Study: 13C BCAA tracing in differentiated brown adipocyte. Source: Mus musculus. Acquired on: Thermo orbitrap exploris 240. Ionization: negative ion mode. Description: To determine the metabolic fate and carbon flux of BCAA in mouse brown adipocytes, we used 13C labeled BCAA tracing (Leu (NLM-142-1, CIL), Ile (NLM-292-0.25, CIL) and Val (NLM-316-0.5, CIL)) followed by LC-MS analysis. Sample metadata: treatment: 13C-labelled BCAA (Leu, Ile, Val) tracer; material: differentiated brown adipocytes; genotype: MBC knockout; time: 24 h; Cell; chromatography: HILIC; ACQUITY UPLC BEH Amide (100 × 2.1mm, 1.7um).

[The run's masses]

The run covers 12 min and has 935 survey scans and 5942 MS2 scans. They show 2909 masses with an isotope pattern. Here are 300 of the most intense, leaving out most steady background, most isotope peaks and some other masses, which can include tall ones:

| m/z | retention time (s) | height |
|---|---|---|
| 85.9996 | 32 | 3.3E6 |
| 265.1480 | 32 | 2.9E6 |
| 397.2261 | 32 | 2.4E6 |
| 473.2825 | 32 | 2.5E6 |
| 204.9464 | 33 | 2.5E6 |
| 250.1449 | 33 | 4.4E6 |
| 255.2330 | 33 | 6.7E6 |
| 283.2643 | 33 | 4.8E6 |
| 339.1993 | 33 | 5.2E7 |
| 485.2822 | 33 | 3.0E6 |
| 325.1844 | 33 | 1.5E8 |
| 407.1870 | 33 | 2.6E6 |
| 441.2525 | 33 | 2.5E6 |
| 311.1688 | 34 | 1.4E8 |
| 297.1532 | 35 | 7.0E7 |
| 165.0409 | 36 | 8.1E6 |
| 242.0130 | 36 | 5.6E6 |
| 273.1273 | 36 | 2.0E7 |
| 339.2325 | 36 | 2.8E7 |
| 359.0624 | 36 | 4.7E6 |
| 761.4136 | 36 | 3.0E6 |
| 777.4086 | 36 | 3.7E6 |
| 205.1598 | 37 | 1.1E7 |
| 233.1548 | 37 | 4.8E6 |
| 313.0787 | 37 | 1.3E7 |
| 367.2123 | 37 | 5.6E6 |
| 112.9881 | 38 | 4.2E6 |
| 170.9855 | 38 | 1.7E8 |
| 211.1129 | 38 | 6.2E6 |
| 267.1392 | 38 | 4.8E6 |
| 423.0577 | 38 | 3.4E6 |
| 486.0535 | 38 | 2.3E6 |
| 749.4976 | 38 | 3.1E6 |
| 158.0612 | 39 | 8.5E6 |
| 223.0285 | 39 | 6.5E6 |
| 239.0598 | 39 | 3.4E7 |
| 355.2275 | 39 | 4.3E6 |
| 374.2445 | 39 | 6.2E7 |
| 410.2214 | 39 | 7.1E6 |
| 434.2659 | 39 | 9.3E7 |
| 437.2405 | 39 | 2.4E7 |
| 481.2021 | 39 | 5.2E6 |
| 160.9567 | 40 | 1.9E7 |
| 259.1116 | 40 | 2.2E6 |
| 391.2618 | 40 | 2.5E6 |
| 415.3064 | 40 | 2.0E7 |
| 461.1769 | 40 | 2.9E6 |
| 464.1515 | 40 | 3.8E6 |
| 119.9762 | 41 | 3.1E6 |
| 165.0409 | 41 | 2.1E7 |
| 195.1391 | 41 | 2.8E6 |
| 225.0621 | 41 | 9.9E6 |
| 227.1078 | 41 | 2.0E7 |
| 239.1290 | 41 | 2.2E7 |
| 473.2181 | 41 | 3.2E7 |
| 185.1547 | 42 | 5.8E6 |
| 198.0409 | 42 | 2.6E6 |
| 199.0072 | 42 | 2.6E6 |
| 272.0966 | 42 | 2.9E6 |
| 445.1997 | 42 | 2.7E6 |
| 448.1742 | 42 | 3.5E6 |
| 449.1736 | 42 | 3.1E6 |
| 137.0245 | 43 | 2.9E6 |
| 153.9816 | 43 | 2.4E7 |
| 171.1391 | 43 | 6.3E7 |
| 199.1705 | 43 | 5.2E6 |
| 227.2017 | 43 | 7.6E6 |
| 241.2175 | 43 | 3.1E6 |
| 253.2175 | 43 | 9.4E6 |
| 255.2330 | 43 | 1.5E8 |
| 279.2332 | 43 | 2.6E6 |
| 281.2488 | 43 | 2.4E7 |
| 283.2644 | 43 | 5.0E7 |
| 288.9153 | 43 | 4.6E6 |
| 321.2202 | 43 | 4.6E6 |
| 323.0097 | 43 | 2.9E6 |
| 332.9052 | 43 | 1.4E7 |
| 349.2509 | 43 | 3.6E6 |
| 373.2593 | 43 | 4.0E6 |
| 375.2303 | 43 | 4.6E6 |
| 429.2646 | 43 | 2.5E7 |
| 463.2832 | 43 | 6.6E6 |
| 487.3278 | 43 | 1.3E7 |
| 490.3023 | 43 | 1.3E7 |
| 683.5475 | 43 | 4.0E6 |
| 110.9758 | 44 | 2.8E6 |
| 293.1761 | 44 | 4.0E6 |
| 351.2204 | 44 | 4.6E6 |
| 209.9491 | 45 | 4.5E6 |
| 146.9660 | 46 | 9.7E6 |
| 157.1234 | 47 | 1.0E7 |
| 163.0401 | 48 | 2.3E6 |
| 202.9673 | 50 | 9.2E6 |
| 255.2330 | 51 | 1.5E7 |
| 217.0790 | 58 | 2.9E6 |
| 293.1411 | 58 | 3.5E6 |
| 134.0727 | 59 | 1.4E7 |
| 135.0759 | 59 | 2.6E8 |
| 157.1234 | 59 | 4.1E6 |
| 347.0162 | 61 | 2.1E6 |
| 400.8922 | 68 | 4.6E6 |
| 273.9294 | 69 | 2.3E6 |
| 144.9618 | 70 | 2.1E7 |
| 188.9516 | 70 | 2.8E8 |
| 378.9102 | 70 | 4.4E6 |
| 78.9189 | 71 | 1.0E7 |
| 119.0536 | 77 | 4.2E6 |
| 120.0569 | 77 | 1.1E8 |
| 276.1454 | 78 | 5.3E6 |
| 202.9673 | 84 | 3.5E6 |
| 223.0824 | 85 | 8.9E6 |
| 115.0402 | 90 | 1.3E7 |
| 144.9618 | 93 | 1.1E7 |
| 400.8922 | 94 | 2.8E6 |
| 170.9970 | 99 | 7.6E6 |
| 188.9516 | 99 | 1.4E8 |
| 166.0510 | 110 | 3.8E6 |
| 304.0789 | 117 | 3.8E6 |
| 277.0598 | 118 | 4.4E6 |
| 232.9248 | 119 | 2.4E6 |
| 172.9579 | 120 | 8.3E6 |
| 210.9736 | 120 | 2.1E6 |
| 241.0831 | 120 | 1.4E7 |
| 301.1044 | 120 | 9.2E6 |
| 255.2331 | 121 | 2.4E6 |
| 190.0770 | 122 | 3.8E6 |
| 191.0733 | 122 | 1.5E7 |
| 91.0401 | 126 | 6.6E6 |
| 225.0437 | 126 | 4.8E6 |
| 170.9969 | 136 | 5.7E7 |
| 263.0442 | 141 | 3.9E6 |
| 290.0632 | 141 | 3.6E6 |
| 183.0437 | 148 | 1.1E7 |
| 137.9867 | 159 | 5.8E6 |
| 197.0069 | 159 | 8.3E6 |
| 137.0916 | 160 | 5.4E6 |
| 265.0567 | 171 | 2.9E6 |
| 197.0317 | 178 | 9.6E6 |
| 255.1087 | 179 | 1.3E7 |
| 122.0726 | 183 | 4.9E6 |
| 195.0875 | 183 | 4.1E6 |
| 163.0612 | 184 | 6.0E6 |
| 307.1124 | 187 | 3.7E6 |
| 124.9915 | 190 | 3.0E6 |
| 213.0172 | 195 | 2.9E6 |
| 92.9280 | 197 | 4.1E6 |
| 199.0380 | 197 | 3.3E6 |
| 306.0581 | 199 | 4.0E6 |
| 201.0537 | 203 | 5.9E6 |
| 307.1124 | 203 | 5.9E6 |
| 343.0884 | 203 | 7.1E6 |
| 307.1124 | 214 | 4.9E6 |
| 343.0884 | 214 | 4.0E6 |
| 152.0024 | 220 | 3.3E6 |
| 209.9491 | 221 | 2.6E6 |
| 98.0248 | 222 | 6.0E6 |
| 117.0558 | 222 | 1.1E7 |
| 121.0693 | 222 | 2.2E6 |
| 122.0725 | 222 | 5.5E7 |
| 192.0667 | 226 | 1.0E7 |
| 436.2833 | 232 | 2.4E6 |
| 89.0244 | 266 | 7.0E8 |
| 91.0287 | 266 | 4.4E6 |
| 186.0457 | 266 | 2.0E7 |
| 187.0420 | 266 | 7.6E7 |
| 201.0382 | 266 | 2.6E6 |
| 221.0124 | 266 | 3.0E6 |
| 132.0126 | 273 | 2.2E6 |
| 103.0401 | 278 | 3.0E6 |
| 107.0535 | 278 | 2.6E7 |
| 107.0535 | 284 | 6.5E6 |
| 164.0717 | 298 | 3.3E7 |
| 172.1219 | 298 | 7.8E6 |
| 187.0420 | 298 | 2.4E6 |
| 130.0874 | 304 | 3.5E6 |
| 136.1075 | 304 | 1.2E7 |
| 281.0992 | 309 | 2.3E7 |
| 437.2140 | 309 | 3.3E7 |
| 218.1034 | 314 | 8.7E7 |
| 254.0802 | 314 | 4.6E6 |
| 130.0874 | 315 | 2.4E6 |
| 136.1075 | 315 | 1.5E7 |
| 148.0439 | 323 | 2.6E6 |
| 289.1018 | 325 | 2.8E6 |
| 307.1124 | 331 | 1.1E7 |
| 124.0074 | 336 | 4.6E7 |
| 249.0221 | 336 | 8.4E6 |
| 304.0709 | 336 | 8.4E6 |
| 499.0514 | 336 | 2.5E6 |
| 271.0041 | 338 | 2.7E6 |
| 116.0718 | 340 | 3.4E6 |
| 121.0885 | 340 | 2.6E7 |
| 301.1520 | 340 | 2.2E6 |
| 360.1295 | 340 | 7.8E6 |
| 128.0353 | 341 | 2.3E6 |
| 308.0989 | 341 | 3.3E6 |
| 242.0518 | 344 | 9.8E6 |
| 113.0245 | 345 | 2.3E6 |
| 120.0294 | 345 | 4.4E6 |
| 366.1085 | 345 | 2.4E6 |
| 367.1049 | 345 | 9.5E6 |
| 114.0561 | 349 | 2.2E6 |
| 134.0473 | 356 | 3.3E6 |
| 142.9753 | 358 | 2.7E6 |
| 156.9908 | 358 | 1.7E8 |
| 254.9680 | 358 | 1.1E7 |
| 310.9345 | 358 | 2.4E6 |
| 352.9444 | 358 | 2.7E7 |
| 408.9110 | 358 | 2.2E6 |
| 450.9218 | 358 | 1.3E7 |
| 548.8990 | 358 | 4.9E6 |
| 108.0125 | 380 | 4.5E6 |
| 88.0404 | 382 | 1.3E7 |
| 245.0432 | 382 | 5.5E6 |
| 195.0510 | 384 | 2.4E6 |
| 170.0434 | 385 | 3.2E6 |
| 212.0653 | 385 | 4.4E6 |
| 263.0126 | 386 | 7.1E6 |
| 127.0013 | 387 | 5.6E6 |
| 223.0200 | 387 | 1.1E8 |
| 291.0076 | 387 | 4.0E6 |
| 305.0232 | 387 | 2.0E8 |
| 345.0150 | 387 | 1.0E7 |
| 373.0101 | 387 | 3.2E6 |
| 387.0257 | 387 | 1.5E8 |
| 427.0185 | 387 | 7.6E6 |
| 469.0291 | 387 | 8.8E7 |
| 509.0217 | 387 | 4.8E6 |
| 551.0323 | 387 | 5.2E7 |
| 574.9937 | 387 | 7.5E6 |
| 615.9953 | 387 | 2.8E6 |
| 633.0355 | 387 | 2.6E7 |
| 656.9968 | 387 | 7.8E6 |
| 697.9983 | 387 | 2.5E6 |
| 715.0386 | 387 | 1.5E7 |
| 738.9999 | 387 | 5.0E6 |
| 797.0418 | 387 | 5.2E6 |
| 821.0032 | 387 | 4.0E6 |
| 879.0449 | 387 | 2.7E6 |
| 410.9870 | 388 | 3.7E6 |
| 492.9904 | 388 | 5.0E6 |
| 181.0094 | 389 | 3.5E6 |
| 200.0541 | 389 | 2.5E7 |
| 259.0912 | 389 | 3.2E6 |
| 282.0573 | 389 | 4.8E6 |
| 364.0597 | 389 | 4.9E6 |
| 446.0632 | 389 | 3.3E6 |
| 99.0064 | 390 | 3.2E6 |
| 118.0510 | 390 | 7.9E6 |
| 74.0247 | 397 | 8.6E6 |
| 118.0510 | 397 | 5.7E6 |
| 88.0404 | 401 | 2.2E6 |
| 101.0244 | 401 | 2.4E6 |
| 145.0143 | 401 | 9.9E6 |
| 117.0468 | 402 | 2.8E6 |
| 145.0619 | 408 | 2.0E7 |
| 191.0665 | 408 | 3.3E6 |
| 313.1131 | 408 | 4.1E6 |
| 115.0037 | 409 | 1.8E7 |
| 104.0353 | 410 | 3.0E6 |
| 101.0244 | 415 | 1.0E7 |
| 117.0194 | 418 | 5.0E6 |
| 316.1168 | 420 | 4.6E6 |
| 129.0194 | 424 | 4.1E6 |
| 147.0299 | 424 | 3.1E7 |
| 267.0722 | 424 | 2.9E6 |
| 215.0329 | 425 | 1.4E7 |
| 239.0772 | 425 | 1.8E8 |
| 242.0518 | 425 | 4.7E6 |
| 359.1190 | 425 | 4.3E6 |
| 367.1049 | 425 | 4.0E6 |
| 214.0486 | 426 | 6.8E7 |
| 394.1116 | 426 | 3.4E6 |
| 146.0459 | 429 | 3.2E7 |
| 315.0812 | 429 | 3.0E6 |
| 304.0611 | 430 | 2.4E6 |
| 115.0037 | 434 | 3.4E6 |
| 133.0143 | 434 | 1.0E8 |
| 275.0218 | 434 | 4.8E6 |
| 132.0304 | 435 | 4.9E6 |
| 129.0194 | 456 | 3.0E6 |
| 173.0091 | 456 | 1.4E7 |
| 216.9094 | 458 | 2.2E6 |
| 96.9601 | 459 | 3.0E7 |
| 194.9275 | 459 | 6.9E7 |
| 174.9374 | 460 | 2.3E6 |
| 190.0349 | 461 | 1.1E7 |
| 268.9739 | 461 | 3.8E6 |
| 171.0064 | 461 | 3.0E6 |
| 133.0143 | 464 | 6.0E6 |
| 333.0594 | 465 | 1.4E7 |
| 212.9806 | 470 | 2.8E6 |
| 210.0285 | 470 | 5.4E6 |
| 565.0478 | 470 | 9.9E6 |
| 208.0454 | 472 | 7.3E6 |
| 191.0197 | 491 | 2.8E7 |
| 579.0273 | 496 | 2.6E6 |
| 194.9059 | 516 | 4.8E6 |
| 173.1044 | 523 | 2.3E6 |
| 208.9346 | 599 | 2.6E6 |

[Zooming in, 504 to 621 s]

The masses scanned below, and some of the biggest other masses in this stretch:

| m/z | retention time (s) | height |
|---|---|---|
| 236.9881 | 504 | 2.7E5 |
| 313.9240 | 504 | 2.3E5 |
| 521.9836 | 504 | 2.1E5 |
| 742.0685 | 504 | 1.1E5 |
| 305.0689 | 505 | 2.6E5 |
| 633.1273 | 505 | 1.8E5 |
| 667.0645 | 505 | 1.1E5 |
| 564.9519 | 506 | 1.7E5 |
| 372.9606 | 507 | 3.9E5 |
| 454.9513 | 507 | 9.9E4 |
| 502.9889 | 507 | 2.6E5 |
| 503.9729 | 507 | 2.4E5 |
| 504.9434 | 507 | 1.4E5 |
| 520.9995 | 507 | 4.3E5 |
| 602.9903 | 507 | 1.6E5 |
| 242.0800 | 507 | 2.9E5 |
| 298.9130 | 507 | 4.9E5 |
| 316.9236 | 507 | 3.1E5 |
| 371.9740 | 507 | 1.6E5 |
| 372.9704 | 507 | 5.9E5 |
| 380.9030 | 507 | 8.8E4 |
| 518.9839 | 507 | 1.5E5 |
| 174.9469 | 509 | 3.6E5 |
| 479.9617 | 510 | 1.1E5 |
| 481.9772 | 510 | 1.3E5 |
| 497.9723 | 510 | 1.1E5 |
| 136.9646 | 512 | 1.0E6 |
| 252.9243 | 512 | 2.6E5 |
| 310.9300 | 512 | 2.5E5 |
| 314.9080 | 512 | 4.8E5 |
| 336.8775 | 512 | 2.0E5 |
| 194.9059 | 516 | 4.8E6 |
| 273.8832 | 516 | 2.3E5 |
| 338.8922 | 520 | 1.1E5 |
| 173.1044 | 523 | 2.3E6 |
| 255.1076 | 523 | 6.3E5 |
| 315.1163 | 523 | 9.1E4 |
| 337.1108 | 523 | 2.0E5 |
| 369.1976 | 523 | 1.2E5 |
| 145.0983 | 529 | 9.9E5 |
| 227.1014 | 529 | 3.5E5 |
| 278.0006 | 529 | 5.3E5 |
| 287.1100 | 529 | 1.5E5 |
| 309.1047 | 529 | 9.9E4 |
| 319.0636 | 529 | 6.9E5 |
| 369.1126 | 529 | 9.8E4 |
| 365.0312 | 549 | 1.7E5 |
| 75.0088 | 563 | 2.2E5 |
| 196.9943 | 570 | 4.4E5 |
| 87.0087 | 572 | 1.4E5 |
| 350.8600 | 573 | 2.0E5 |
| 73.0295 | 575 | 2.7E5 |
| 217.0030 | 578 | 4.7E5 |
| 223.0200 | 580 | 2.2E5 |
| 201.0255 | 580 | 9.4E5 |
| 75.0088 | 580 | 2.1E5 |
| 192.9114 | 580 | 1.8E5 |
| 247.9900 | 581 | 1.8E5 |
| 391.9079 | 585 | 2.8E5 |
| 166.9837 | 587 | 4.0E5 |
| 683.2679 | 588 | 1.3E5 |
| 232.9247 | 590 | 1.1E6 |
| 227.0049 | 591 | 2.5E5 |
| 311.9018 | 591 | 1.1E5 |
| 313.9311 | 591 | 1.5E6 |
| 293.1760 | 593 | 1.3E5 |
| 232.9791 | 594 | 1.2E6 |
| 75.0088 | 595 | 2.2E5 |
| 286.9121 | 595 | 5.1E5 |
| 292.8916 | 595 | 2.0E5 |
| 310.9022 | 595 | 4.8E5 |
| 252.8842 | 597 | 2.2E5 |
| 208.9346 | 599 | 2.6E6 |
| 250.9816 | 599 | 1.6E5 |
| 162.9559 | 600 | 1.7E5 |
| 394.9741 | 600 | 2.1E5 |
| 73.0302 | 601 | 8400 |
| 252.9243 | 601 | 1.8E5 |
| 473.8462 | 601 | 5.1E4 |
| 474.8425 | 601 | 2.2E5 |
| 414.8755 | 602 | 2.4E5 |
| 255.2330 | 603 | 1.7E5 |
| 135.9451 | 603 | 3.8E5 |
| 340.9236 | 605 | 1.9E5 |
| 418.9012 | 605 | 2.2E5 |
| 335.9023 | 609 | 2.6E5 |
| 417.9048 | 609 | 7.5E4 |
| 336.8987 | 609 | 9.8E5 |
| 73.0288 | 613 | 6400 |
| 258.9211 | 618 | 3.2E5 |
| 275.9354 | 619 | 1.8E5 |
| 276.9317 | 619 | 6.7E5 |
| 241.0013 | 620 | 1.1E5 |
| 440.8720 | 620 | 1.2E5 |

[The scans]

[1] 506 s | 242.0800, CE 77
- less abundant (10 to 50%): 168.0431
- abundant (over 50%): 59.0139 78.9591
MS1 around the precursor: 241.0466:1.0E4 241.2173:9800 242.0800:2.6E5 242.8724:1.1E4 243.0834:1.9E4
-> Ion formula C7H17NO6P-; adduct and structure open.
Fragment ions:
m/z 168.0431 C4H11NO4P- (C3H6O2 lost)
m/z 78.9591 O3P-
m/z 59.0139 C2H3O2-

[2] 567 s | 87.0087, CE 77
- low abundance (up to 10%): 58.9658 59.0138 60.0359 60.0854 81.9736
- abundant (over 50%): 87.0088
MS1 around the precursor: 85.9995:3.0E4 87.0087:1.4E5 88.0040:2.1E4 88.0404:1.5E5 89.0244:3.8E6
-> Ion formula C3H3O3-; adduct and structure open.

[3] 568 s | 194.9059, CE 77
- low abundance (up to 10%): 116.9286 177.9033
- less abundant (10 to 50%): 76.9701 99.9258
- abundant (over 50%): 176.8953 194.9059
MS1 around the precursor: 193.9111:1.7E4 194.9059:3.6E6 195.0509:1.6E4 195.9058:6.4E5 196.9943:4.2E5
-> Reads as inorganic or metal-containing ion.

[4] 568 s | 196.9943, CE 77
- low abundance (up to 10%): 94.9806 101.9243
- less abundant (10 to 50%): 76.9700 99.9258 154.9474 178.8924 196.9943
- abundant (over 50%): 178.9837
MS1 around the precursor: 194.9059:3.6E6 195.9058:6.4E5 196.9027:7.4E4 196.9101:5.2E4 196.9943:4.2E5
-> Reads as inorganic or metal-containing ion.

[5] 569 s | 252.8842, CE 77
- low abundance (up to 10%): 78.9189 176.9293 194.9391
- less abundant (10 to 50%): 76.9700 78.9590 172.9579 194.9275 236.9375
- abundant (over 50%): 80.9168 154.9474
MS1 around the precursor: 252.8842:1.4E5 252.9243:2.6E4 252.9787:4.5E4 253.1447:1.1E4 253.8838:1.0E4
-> Reads as inorganic or metal-containing ion.

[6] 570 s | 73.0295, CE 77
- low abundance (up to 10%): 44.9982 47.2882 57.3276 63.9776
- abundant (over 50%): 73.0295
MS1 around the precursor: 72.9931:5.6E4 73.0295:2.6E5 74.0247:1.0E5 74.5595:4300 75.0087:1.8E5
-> Ion formula C3H5O2-; adduct and structure open.
Ranked candidates:
propionate, CCC(=O)O as [M-H]-: 0.10
Hydroxyacetone, CC(=O)CO as [M-H]-: 0.04
Glycerol, OCC(O)CO as [M-H-H2O]-: 0.03
none of these: 0.83
Fragment ions:
m/z 73.0295 C3H5O2- (precursor)
m/z 44.9982 CHO2- (C2H4 lost)

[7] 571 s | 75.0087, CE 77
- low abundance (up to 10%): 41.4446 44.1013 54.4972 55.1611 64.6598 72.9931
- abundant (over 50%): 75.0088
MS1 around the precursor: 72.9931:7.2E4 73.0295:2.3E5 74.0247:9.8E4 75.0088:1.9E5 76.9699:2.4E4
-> Ion formula C2H3O3-; adduct and structure open. This scan alone may not settle the call.

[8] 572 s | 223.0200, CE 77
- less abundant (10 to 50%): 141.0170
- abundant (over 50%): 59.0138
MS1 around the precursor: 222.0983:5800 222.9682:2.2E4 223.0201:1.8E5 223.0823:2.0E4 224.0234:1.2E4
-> Probably not a sample metabolite as such: salt cluster ion, C6H9O6Na2-.

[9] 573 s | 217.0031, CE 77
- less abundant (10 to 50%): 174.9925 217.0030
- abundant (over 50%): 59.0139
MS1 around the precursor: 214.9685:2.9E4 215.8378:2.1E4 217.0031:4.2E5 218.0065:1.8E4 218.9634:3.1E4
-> Losses from the precursor: C2H2O to 174.9925. Small ions: 59.0139 C2H3O2-. Formula candidates: C4H11O6P2- 0.17. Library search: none.

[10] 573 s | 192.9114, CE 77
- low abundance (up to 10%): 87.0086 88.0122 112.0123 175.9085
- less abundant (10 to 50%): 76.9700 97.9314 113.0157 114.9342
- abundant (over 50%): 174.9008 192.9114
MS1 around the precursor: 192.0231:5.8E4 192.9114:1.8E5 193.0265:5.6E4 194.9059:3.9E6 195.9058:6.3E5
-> Reads as inorganic or metal-containing ion.

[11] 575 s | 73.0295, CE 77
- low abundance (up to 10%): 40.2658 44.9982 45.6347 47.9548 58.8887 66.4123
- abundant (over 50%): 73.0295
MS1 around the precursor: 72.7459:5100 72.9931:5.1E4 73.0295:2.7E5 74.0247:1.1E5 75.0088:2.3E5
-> Ion formula C3H5O2-; adduct and structure open. Possibly formed in the source.

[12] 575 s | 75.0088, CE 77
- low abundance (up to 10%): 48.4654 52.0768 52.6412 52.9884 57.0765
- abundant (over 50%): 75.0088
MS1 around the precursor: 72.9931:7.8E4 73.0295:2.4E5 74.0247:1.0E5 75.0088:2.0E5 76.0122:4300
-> Ion formula C2H3O3-; adduct and structure open.

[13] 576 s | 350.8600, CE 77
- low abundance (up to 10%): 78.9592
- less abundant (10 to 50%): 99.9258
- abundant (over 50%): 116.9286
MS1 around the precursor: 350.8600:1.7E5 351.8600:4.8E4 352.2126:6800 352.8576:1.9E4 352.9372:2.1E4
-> Reads as inorganic or metal-containing ion.

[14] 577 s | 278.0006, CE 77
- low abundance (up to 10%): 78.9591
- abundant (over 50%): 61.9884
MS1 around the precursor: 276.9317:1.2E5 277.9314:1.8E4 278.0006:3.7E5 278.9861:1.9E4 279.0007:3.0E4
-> Formula candidates: C7H9N3O5PS- 0.14. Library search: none.

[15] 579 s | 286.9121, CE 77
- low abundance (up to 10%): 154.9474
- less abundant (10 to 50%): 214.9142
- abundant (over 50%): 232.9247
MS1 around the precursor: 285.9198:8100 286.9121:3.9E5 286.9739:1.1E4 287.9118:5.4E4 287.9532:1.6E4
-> Reads as inorganic or metal-containing ion. This scan alone may not settle the call.

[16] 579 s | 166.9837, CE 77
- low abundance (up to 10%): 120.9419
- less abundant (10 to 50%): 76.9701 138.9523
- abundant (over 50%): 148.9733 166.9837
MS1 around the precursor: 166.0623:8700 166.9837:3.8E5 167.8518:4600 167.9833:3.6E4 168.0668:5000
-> Reads as inorganic or metal-containing ion.

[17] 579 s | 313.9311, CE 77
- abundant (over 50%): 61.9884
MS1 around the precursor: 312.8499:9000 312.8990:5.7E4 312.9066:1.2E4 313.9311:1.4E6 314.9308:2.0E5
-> Reads as inorganic or metal-containing ion.

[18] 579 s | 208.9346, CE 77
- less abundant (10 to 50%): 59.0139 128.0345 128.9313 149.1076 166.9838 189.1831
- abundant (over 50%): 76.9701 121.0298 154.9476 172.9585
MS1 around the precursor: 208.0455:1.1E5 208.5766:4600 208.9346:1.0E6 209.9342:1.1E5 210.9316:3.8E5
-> Reads as inorganic or metal-containing ion. This scan alone may not settle the call.

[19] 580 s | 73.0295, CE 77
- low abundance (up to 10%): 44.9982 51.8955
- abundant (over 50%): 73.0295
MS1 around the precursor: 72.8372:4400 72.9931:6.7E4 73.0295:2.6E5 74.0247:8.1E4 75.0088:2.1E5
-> Ion formula C3H5O2-; adduct and structure open. Possibly formed in the source.
Fragment ions:
m/z 73.0295 C3H5O2- (precursor)
m/z 44.9982 CHO2- (C2H4 lost)

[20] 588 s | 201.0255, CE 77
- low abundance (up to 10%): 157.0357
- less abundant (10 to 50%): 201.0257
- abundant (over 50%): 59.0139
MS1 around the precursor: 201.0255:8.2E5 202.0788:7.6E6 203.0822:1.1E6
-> Formula candidates: C5H13O4S2- 0.12. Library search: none.

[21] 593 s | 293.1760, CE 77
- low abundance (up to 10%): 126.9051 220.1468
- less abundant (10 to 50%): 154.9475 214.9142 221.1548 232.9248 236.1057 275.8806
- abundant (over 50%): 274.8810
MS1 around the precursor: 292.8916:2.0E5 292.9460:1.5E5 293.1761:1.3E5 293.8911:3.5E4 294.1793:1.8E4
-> Ion formula probably C17H25O4-. This spectrum alone may not be enough to confirm it. Much of the strong signal is not assigned to this ion. The spectrum may be mixed.

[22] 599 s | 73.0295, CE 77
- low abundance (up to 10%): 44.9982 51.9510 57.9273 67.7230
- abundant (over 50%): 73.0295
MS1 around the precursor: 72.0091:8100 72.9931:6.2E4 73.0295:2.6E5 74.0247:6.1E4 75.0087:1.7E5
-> Ion formula C3H5O2-; adduct and structure open. Possibly formed in the source.

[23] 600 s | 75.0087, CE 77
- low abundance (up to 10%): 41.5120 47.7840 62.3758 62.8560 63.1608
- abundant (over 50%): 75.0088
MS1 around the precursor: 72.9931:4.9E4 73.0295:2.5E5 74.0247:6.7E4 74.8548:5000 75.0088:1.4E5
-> Ion formula C2H3O3-; adduct and structure open. This scan alone may not settle the call.

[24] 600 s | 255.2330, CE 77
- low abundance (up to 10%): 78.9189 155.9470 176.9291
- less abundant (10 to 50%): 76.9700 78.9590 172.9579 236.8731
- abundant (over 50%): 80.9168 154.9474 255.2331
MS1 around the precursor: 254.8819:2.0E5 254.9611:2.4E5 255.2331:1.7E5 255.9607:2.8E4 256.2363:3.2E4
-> Ion formula C16H31O2-; adduct and structure open. Much of the strong signal is not assigned to this ion. The spectrum may be mixed.

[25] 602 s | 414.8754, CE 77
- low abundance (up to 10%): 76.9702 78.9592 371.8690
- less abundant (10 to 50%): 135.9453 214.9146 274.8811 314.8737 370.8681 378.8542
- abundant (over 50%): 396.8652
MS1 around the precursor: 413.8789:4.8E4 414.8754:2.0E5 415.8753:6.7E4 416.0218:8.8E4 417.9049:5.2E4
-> Reads as inorganic or metal-containing ion.

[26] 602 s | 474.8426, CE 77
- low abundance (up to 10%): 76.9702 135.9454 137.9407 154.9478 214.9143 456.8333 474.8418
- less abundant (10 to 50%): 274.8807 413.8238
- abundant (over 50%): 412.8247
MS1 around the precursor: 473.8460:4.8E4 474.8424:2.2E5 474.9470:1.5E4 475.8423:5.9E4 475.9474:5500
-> Reads as inorganic or metal-containing ion.

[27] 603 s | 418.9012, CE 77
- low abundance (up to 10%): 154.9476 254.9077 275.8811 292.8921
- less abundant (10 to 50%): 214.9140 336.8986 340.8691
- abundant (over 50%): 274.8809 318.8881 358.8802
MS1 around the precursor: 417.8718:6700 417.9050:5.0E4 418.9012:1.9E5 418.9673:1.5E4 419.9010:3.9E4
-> Reads as inorganic or metal-containing ion.

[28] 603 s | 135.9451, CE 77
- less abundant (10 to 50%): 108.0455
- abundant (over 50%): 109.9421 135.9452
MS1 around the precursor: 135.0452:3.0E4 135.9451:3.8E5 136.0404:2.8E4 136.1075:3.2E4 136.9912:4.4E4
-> Reads as inorganic or metal-containing ion. This scan alone may not settle the call.

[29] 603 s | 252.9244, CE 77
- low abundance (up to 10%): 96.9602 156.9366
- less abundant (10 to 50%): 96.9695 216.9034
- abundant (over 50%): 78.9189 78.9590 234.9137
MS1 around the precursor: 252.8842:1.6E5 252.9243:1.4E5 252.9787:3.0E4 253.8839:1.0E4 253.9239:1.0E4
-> Reads as inorganic or metal-containing ion. The spectrum may be mixed.

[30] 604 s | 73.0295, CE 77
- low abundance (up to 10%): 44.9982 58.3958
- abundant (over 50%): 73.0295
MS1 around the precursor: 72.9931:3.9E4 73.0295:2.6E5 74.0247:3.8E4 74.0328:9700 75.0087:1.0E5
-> Ion formula C3H5O2-; adduct and structure open. This scan alone may not settle the call.
Ranked candidates for C3H6O2 [M-H]-:
propionate, CCC(=O)O: 0.09
Hydroxyacetone, CC(=O)CO: 0.04
none of these: 0.87
Fragment ions:
m/z 73.0295 C3H5O2- (precursor)
m/z 44.9982 CHO2- (C2H4 lost)

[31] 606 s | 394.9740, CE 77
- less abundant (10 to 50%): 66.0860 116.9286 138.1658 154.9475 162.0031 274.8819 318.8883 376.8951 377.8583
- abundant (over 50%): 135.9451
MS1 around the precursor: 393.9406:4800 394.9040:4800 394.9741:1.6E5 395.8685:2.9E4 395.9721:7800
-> Reads as inorganic or metal-containing ion.

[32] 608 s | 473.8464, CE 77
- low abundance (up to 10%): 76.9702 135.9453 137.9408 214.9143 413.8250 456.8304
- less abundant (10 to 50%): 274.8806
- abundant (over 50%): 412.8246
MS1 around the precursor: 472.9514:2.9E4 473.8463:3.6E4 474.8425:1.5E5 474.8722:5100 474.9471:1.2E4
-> Reads as inorganic or metal-containing ion.

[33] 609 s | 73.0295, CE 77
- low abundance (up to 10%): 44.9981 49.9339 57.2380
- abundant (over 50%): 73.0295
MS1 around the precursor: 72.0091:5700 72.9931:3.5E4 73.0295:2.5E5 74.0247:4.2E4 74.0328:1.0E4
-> Ion formula C3H5O2-; adduct and structure open.

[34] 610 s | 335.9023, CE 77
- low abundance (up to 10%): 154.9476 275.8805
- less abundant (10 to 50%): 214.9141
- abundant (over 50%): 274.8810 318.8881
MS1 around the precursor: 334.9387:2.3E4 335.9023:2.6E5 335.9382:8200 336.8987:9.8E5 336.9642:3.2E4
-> Reads as inorganic or metal-containing ion.

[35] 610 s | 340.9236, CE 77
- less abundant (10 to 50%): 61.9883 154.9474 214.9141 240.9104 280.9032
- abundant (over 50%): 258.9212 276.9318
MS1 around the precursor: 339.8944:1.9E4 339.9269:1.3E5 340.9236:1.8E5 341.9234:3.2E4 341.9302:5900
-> Reads as inorganic or metal-containing ion.

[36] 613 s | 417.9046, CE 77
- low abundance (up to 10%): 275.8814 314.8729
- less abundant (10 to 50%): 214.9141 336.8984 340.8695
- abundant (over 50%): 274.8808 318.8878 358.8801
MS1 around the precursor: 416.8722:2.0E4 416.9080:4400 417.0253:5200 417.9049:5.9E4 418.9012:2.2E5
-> Reads as inorganic or metal-containing ion.

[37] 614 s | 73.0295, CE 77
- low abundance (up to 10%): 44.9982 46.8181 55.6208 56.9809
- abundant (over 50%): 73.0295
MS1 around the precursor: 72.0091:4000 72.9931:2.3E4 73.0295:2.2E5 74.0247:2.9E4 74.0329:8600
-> Ion formula C3H5O2-; adduct and structure open.

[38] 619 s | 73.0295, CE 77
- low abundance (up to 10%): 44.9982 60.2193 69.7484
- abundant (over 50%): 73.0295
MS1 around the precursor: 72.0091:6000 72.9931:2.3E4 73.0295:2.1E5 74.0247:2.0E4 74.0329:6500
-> Ion formula C3H5O2-; adduct and structure open. This scan alone may not settle the call.

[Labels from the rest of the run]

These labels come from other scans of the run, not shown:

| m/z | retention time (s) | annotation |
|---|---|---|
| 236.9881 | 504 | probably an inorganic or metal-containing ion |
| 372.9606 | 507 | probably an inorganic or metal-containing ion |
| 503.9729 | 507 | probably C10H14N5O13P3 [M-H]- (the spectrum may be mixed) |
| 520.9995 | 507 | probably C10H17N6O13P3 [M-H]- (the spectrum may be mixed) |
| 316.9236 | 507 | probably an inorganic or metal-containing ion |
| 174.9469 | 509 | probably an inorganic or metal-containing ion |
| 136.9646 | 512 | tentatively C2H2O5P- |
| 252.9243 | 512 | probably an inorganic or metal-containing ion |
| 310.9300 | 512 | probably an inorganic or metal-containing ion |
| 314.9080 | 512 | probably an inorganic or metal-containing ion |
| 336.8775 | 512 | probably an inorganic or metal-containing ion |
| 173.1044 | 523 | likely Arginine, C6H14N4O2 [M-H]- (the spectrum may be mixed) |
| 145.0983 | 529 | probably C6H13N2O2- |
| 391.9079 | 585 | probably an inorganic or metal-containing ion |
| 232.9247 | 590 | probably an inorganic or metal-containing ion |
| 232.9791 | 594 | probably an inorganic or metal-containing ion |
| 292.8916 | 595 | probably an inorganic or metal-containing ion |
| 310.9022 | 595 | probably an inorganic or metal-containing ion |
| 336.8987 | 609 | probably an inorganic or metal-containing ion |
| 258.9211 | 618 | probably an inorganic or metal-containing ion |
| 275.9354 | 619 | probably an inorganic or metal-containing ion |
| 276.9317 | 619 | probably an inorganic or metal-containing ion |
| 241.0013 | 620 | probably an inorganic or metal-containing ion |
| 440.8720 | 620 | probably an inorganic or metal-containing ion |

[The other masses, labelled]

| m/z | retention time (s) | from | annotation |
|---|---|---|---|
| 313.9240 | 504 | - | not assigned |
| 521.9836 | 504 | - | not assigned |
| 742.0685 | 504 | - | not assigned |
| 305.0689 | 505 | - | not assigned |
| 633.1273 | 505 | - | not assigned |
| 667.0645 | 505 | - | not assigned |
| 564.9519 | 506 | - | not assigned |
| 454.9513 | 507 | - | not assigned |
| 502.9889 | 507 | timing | probably [M-H-H2O]- of the molecule that gives 520.9995 (C10H17N6O13P3) |
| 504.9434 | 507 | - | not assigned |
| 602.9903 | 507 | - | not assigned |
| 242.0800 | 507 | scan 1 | C7H17NO6P- |
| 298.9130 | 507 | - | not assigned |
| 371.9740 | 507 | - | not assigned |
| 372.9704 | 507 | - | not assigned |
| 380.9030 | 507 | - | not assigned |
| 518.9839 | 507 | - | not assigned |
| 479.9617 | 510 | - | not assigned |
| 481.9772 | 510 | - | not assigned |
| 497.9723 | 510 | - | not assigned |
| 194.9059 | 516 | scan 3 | probably an inorganic or metal-containing ion |
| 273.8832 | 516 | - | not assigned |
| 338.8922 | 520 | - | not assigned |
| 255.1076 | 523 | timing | probably [M-H+CH3COONa]- of the molecule that gives 173.1044 (likely Arginine) |
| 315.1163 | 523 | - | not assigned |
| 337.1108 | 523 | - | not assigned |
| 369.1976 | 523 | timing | probably [2M+Na-2H]- of the molecule that gives 173.1044 (likely Arginine) |
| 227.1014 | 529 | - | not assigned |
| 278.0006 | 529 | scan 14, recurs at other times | not assigned (perhaps background, or a peak's tail) |
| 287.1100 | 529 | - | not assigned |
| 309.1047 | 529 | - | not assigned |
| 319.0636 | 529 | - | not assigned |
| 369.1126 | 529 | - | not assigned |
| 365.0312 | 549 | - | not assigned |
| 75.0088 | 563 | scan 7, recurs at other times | probably C2H3O3- (perhaps background, or a peak's tail) |
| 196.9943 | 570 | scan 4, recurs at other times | probably an inorganic or metal-containing ion (perhaps background, or a peak's tail) |
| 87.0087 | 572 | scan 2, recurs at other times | probably C3H3O3- (perhaps background, or a peak's tail) |
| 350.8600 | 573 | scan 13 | probably an inorganic or metal-containing ion |
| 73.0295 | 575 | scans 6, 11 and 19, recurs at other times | C3H5O2- (perhaps background, or a peak's tail) |
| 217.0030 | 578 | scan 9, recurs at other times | not assigned (perhaps background, or a peak's tail) |
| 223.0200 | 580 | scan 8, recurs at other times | probably a salt cluster ion (perhaps background, or a peak's tail) |
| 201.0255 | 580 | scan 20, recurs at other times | not assigned (perhaps background, or a peak's tail) |
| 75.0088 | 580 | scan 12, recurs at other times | probably C2H3O3- (perhaps background, or a peak's tail) |
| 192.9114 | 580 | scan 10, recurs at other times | probably an inorganic or metal-containing ion (perhaps background, or a peak's tail) |
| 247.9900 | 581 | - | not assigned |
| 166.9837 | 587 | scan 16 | probably an inorganic or metal-containing ion |
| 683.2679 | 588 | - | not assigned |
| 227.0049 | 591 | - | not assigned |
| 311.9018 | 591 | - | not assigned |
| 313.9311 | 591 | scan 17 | probably an inorganic or metal-containing ion |
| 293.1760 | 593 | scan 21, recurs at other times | tentatively C17H25O4- (the spectrum may be mixed) (perhaps background, or a peak's tail) |
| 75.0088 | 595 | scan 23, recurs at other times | probably C2H3O3- (perhaps background, or a peak's tail) |
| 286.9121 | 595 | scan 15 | probably an inorganic or metal-containing ion |
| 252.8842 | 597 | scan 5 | probably an inorganic or metal-containing ion |
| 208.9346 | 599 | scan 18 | probably an inorganic or metal-containing ion |
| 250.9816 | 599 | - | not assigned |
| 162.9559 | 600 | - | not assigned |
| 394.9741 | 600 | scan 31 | probably an inorganic or metal-containing ion |
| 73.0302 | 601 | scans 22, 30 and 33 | probably C3H5O2- |
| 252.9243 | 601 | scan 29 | probably an inorganic or metal-containing ion |
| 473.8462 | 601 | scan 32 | probably an inorganic or metal-containing ion |
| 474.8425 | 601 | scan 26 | probably an inorganic or metal-containing ion |
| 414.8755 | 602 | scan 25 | probably an inorganic or metal-containing ion |
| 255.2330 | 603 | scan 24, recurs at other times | probably C16H31O2- (the spectrum may be mixed) (perhaps background, or a peak's tail) |
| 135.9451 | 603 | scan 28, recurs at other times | probably an inorganic or metal-containing ion (perhaps background, or a peak's tail) |
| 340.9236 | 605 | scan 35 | probably an inorganic or metal-containing ion |
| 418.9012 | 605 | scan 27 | probably an inorganic or metal-containing ion |
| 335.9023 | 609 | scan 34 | probably an inorganic or metal-containing ion |
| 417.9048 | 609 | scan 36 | probably an inorganic or metal-containing ion |
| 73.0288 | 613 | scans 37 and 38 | probably C3H5O2- |

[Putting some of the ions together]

- At 507 s, 2 masses probably come from one molecule, C10H17N6O13P3: 520.9995 [M-H]- and 502.9889 [M-H-H2O]-.
- At 523 s, 3 masses probably come from one molecule, likely Arginine (C6H14N4O2): 173.1044 [M-H]-, 255.1076 [M-H+CH3COONa]- and 369.1976 [2M+Na-2H]-.